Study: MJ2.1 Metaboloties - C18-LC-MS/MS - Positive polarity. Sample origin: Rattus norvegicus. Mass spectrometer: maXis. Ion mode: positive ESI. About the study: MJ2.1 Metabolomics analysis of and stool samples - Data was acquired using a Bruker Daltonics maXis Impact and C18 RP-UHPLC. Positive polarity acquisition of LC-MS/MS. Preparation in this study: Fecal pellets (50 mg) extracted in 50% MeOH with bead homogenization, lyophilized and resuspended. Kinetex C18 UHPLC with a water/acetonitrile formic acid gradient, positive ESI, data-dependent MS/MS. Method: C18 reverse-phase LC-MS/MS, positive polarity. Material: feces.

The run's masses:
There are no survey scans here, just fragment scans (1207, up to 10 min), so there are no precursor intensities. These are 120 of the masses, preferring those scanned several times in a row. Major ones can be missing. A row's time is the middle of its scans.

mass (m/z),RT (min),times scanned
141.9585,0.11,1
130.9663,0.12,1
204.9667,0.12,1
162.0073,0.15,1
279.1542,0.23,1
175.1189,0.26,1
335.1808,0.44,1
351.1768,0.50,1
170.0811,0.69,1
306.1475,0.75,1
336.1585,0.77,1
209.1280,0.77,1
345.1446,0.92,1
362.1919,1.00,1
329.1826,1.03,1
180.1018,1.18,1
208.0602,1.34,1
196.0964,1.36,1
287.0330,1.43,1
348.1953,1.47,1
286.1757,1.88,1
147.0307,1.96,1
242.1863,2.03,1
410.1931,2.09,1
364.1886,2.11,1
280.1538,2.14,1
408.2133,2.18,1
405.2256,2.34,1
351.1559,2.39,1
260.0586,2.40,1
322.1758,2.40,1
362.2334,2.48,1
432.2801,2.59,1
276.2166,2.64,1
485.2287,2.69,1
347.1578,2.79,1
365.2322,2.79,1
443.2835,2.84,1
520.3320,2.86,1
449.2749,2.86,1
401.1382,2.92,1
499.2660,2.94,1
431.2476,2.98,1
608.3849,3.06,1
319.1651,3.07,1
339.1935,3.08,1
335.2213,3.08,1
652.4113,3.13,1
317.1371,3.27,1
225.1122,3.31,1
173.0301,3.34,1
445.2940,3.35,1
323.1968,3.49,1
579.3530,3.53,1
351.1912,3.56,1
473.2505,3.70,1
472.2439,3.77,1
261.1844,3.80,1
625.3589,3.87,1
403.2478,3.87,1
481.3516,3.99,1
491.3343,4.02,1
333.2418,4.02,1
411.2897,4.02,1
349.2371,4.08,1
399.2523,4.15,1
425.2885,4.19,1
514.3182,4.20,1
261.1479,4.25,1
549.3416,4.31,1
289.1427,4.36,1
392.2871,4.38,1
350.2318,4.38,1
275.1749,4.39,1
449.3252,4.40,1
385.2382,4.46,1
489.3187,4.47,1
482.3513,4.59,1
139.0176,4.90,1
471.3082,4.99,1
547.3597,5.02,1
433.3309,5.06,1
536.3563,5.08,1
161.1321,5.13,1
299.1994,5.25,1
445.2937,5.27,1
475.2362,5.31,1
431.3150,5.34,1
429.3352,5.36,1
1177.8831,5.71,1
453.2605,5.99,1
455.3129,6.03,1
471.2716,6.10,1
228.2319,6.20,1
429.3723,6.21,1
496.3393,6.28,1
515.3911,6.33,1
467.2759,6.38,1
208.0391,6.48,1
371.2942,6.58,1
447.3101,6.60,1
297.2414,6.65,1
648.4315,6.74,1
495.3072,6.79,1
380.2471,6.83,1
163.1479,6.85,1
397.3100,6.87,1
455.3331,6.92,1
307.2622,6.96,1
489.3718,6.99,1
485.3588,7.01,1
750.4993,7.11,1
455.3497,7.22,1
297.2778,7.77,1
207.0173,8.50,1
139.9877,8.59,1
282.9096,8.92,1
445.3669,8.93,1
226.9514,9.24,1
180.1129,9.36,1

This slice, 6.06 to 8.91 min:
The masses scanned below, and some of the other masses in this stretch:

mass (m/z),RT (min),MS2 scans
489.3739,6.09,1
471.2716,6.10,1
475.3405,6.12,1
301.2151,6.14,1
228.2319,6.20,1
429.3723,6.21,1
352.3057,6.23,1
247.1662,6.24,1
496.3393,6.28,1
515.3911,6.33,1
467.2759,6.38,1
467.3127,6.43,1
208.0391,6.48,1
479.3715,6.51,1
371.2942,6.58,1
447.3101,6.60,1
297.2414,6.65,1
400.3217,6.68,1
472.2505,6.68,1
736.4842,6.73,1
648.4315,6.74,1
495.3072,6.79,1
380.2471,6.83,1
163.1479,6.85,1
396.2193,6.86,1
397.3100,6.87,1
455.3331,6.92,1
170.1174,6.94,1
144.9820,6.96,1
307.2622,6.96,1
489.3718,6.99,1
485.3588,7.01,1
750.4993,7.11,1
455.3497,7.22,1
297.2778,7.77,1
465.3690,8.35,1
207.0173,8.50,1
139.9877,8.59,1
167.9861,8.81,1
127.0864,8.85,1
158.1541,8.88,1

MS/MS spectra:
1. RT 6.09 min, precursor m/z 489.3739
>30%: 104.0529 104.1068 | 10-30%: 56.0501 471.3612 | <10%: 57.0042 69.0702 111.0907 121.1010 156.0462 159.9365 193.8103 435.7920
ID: Low-mass fragments fit 121.1010 C9H13+, 104.1068 C5H14NO+, 69.0702 C5H9+, 56.0501 C3H6N+.

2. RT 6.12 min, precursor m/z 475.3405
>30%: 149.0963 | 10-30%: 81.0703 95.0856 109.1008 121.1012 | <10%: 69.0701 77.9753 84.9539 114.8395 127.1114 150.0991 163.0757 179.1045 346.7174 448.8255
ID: Best ion formula, uncertain: C29H47O5+. Estimated probability 0.74.
Peak formulas, by exact mass: m/z 69.0701 C5H9+; m/z 81.0703 C6H9+; m/z 95.0856 C7H11+; m/z 109.1008 C8H13+; m/z 121.1012 C9H13+; m/z 127.1114 C8H15O+; m/z 149.0963 C10H13O+; m/z 163.0757 C10H11O2+

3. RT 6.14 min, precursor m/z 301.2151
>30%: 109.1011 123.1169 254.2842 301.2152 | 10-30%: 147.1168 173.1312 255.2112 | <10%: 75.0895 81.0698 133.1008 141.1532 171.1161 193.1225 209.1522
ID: The ion is C20H29O2+. Estimated probability 1.00.
Possible structures for C20H28O2 [M+H]+ (probability): Grandiflorenic acid, C=C1CC23CCC4C(C)(C(=O)O)CCCC4(C)C2=CCC1C3 16%; C=C(C)C1=CC2=CCC3C(C)(C(=O)O)CCCC3(C)C2CC1 13%; C=CC1=C2C=CC3C(C)(C(=O)O)CCCC3(C)C2CCC1C 7%; C=C1CC2C1CC=C1C2CCC2C(C)(C(=O)O)CCCC12C 3%; not listed 61%
Peak formulas, by exact mass: m/z 81.0698 C6H9+; m/z 109.1011 C8H13+ loss of C12H16O2; m/z 123.1169 C9H15+ loss of C11H14O2; m/z 133.1008 C10H13+ loss of C10H16O2; m/z 147.1168 C11H15+ loss of C9H14O2; m/z 171.1161 C13H15+ loss of C7H14O2; m/z 193.1225 C12H17O2+ loss of C8H12; m/z 255.2112 C19H27+ loss of CH2O2; m/z 301.2152 precursor

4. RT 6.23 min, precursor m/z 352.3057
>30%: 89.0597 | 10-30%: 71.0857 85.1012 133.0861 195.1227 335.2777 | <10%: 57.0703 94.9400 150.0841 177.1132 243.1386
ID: Likely formula C18H38O5 ([M+NH4]+, ion C18H42NO5+). Estimated probability 0.96.
Possible structures for C18H38O5 [M+NH4]+ (probability): 2-[2-[2-(2-decoxyethoxy)ethoxy]ethoxy]ethanol, CCCCCCCCCCOCCOCCOCCOCCO 37%; 2-[2-[2-[2-(8-methylnonoxy)ethoxy]ethoxy]ethoxy]ethanol, CC(C)CCCCCCCOCCOCCOCCOCCO 5%; not listed 58%
Peak formulas, by exact mass: m/z 57.0703 C4H9+; m/z 71.0857 C5H11+; m/z 85.1012 C6H13+; m/z 195.1227 C8H19O5+ loss of C10H23N

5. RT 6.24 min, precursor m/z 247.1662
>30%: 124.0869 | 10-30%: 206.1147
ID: The ion is C12H19N6+. Estimated probability 0.97.
Peak formulas, by exact mass: m/z 124.0869 C6H10N3+ loss of C6H9N3

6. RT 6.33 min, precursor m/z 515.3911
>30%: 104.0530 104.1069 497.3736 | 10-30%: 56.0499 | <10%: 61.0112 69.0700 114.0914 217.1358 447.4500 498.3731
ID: Low-mass fragments fit 114.0914 C6H12NO+, 104.1069 C5H14NO+, 56.0499 C3H6N+.

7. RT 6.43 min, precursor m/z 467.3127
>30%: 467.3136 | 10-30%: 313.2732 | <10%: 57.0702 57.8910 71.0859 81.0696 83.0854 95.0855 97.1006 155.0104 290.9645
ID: The ion is C28H44NaO4+. This ion alone may not settle the call. Estimated probability 0.92.
Peak formulas, by exact mass: m/z 57.0702 C4H9+; m/z 71.0859 C5H11+; m/z 81.0696 C6H9+; m/z 83.0854 C6H11+; m/z 95.0855 C7H11+; m/z 97.1006 C7H13+; m/z 313.2732 C19H37O3+ loss of C9H7NaO; m/z 467.3136 precursor

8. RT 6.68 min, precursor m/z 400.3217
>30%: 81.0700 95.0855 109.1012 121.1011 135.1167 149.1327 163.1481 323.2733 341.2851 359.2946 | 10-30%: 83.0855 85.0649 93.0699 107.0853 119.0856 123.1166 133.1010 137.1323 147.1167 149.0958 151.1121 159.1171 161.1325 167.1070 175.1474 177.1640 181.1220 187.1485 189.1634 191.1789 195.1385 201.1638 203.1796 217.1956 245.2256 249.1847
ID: The ion is C26H42NO2+. Estimated probability 0.97.
Peak formulas, by exact mass: m/z 81.0700 C6H9+; m/z 83.0855 C6H11+; m/z 85.0649 C5H9O+; m/z 93.0699 C7H9+; m/z 95.0855 C7H11+; m/z 107.0853 C8H11+; m/z 109.1012 C8H13+; m/z 119.0856 C9H11+; m/z 121.1011 C9H13+; m/z 123.1166 C9H15+; m/z 133.1010 C10H13+; m/z 135.1167 C10H15+; m/z 137.1323 C10H17+; m/z 147.1167 C11H15+; m/z 149.0958 C10H13O+; m/z 149.1327 C11H17+; m/z 151.1121 C10H15O+; m/z 159.1171 C12H15+; m/z 161.1325 C12H17+; m/z 163.1481 C12H19+; m/z 167.1070 C10H15O2+; m/z 175.1474 C13H19+; m/z 177.1640 C13H21+; m/z 181.1220 C11H17O2+; m/z 187.1485 C14H19+; m/z 189.1634 C14H21+; m/z 191.1789 C14H23+; m/z 195.1385 C12H19O2+; m/z 201.1638 C15H21+ loss of C11H21NO2; m/z 203.1796 C15H23+ loss of C11H19NO2; m/z 217.1956 C16H25+ loss of C10H17NO2; m/z 245.2256 C18H29+ loss of C8H13NO2; m/z 249.1847 C16H25O2+ loss of C10H17N; m/z 323.2733 C24H35+ loss of C2H7NO2; m/z 341.2851 C24H37O+ loss of C2H5NO; m/z 359.2946 C24H39O2+ loss of C2H3N

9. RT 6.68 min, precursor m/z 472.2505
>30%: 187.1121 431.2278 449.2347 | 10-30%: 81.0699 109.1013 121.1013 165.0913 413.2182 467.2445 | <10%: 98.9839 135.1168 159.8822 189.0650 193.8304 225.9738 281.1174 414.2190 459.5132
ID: Low-mass fragments fit 165.0913 C10H13O2+, 135.1168 C10H15+, 121.1013 C9H13+, 109.1013 C8H13+, 81.0699 C6H9+.

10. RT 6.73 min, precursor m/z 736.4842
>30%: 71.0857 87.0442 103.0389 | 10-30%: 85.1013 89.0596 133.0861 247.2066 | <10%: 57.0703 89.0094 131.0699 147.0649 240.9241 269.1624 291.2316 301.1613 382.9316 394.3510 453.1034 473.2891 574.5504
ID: Likely formula C37H66O13 ([M+NH4]+, ion C37H70NO13+). Estimated probability 0.97.
Possible structures for C37H66O13 [M+NH4]+ (probability): CCCCCCCCCc1ccc(OCCOCCOCCOCCOCCOCCOCCOCCOCCOCCOCC(=O)O)cc1 45%; CCC(C)CCC(CC)c1ccc(OCCOCCOCCOCCOCCOCCOCCOCCOCCOCCOCC(=O)O)cc1 7%; not listed 48%
Peak formulas, by exact mass: m/z 57.0703 C4H9+; m/z 71.0857 C5H11+; m/z 85.1013 C6H13+; m/z 87.0442 C4H7O2+; m/z 89.0596 C4H9O2+; m/z 103.0389 C4H7O3+; m/z 131.0699 C6H11O3+; m/z 133.0861 C6H13O3+; m/z 147.0649 C6H11O4+; m/z 247.2066 C17H27O+; m/z 291.2316 C19H31O2+

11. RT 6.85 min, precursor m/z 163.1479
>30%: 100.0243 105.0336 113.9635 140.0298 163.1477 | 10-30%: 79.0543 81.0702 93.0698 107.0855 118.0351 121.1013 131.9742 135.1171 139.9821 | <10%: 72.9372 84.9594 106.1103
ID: Best ion formula, uncertain: C12H19+. The call may need more than this one scan.

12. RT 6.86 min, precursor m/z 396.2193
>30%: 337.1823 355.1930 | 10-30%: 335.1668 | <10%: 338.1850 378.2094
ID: The ion is best explained as C21H34NO4S+.
Peak formulas, by exact mass: m/z 335.1668 C19H27O3S+ loss of C2H7NO; m/z 337.1823 C19H29O3S+ loss of C2H5NO; m/z 355.1930 C19H31O4S+ loss of C2H3N; m/z 378.2094 C21H32NO3S+ loss of H2O

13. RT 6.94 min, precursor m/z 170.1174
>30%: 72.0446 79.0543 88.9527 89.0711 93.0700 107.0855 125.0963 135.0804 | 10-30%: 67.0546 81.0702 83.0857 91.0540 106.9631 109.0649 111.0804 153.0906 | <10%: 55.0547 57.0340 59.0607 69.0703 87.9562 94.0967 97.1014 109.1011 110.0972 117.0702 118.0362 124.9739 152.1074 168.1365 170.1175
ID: The ion is C9H16NO2+. Estimated probability 0.99.
Peak formulas, by exact mass: m/z 55.0547 C4H7+ loss of C5H9NO2; m/z 57.0340 C3H5O+ loss of C6H11NO; m/z 67.0546 C5H7+ loss of C4H9NO2; m/z 69.0703 C5H9+ loss of C4H7NO2; m/z 72.0446 C3H6NO+ loss of C6H10O; m/z 79.0543 C6H7+ loss of C3H9NO2; m/z 81.0702 C6H9+ loss of C3H7NO2; m/z 83.0857 C6H11+ loss of C3H5NO2; m/z 91.0540 C7H7+; m/z 93.0700 C7H9+ loss of C2H7NO2; m/z 97.1014 C7H13+ loss of C2H3NO2; m/z 107.0855 C8H11+ loss of CH5NO2; m/z 109.0649 C7H9O+ loss of C2H7NO; m/z 109.1011 C8H13+ loss of CH3NO2; m/z 110.0972 C7H12N+ loss of C2H4O2; m/z 111.0804 C7H11O+ loss of C2H5NO; m/z 117.0702 C9H9+ loss of 2 H2O + NH3; m/z 125.0963 C8H13O+ loss of CH3NO; m/z 135.0804 C9H11O+ loss of H2O + NH3; m/z 152.1074 C9H14NO+ loss of H2O; m/z 153.0906 C9H13O2+ loss of NH3; m/z 170.1175 precursor

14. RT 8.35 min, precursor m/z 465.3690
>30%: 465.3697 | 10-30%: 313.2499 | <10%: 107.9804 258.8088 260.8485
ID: The ion is C30H50NaO2+. Estimated probability 0.92.
Peak formulas, by exact mass: m/z 313.2499 C20H34NaO+ loss of C10H16O; m/z 465.3697 precursor

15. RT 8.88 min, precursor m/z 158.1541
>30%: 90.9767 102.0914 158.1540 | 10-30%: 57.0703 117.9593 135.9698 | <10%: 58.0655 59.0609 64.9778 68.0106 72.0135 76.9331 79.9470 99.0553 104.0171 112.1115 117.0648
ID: Likely formula C9H19NO ([M+H]+, ion C9H20NO+).

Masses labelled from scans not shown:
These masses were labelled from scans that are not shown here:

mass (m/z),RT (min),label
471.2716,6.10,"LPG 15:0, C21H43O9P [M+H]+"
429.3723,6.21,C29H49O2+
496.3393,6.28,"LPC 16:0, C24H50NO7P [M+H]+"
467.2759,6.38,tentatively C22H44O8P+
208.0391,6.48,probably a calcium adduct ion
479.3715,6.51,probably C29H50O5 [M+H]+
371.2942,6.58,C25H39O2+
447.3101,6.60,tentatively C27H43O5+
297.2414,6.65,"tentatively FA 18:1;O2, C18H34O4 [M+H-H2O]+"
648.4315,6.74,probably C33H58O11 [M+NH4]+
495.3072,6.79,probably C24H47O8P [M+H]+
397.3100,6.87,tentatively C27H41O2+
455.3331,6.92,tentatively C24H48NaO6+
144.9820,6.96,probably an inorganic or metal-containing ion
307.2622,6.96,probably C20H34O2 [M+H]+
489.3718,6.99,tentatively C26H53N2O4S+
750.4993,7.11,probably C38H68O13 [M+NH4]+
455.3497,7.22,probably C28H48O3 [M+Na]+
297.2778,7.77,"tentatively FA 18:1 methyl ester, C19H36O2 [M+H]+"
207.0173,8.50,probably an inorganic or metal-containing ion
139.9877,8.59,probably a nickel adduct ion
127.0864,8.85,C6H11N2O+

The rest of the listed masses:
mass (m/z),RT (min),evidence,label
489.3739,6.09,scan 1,not assigned
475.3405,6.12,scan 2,tentatively C29H47O5+
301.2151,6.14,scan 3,C20H29O2+
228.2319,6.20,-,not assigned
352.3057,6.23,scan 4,probably C18H38O5 [M+NH4]+
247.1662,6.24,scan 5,C12H19N6+
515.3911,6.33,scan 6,not assigned
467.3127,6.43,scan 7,probably C28H44NaO4+
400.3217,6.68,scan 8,C26H42NO2+
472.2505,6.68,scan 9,not assigned
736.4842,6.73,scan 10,probably C37H66O13 [M+NH4]+
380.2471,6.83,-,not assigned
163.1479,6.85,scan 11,tentatively C12H19+
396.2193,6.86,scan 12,C21H34NO4S+
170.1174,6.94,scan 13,C9H16NO2+
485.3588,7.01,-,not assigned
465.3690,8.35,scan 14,C30H50NaO2+
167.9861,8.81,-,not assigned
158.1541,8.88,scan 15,probably C9H19NO [M+H]+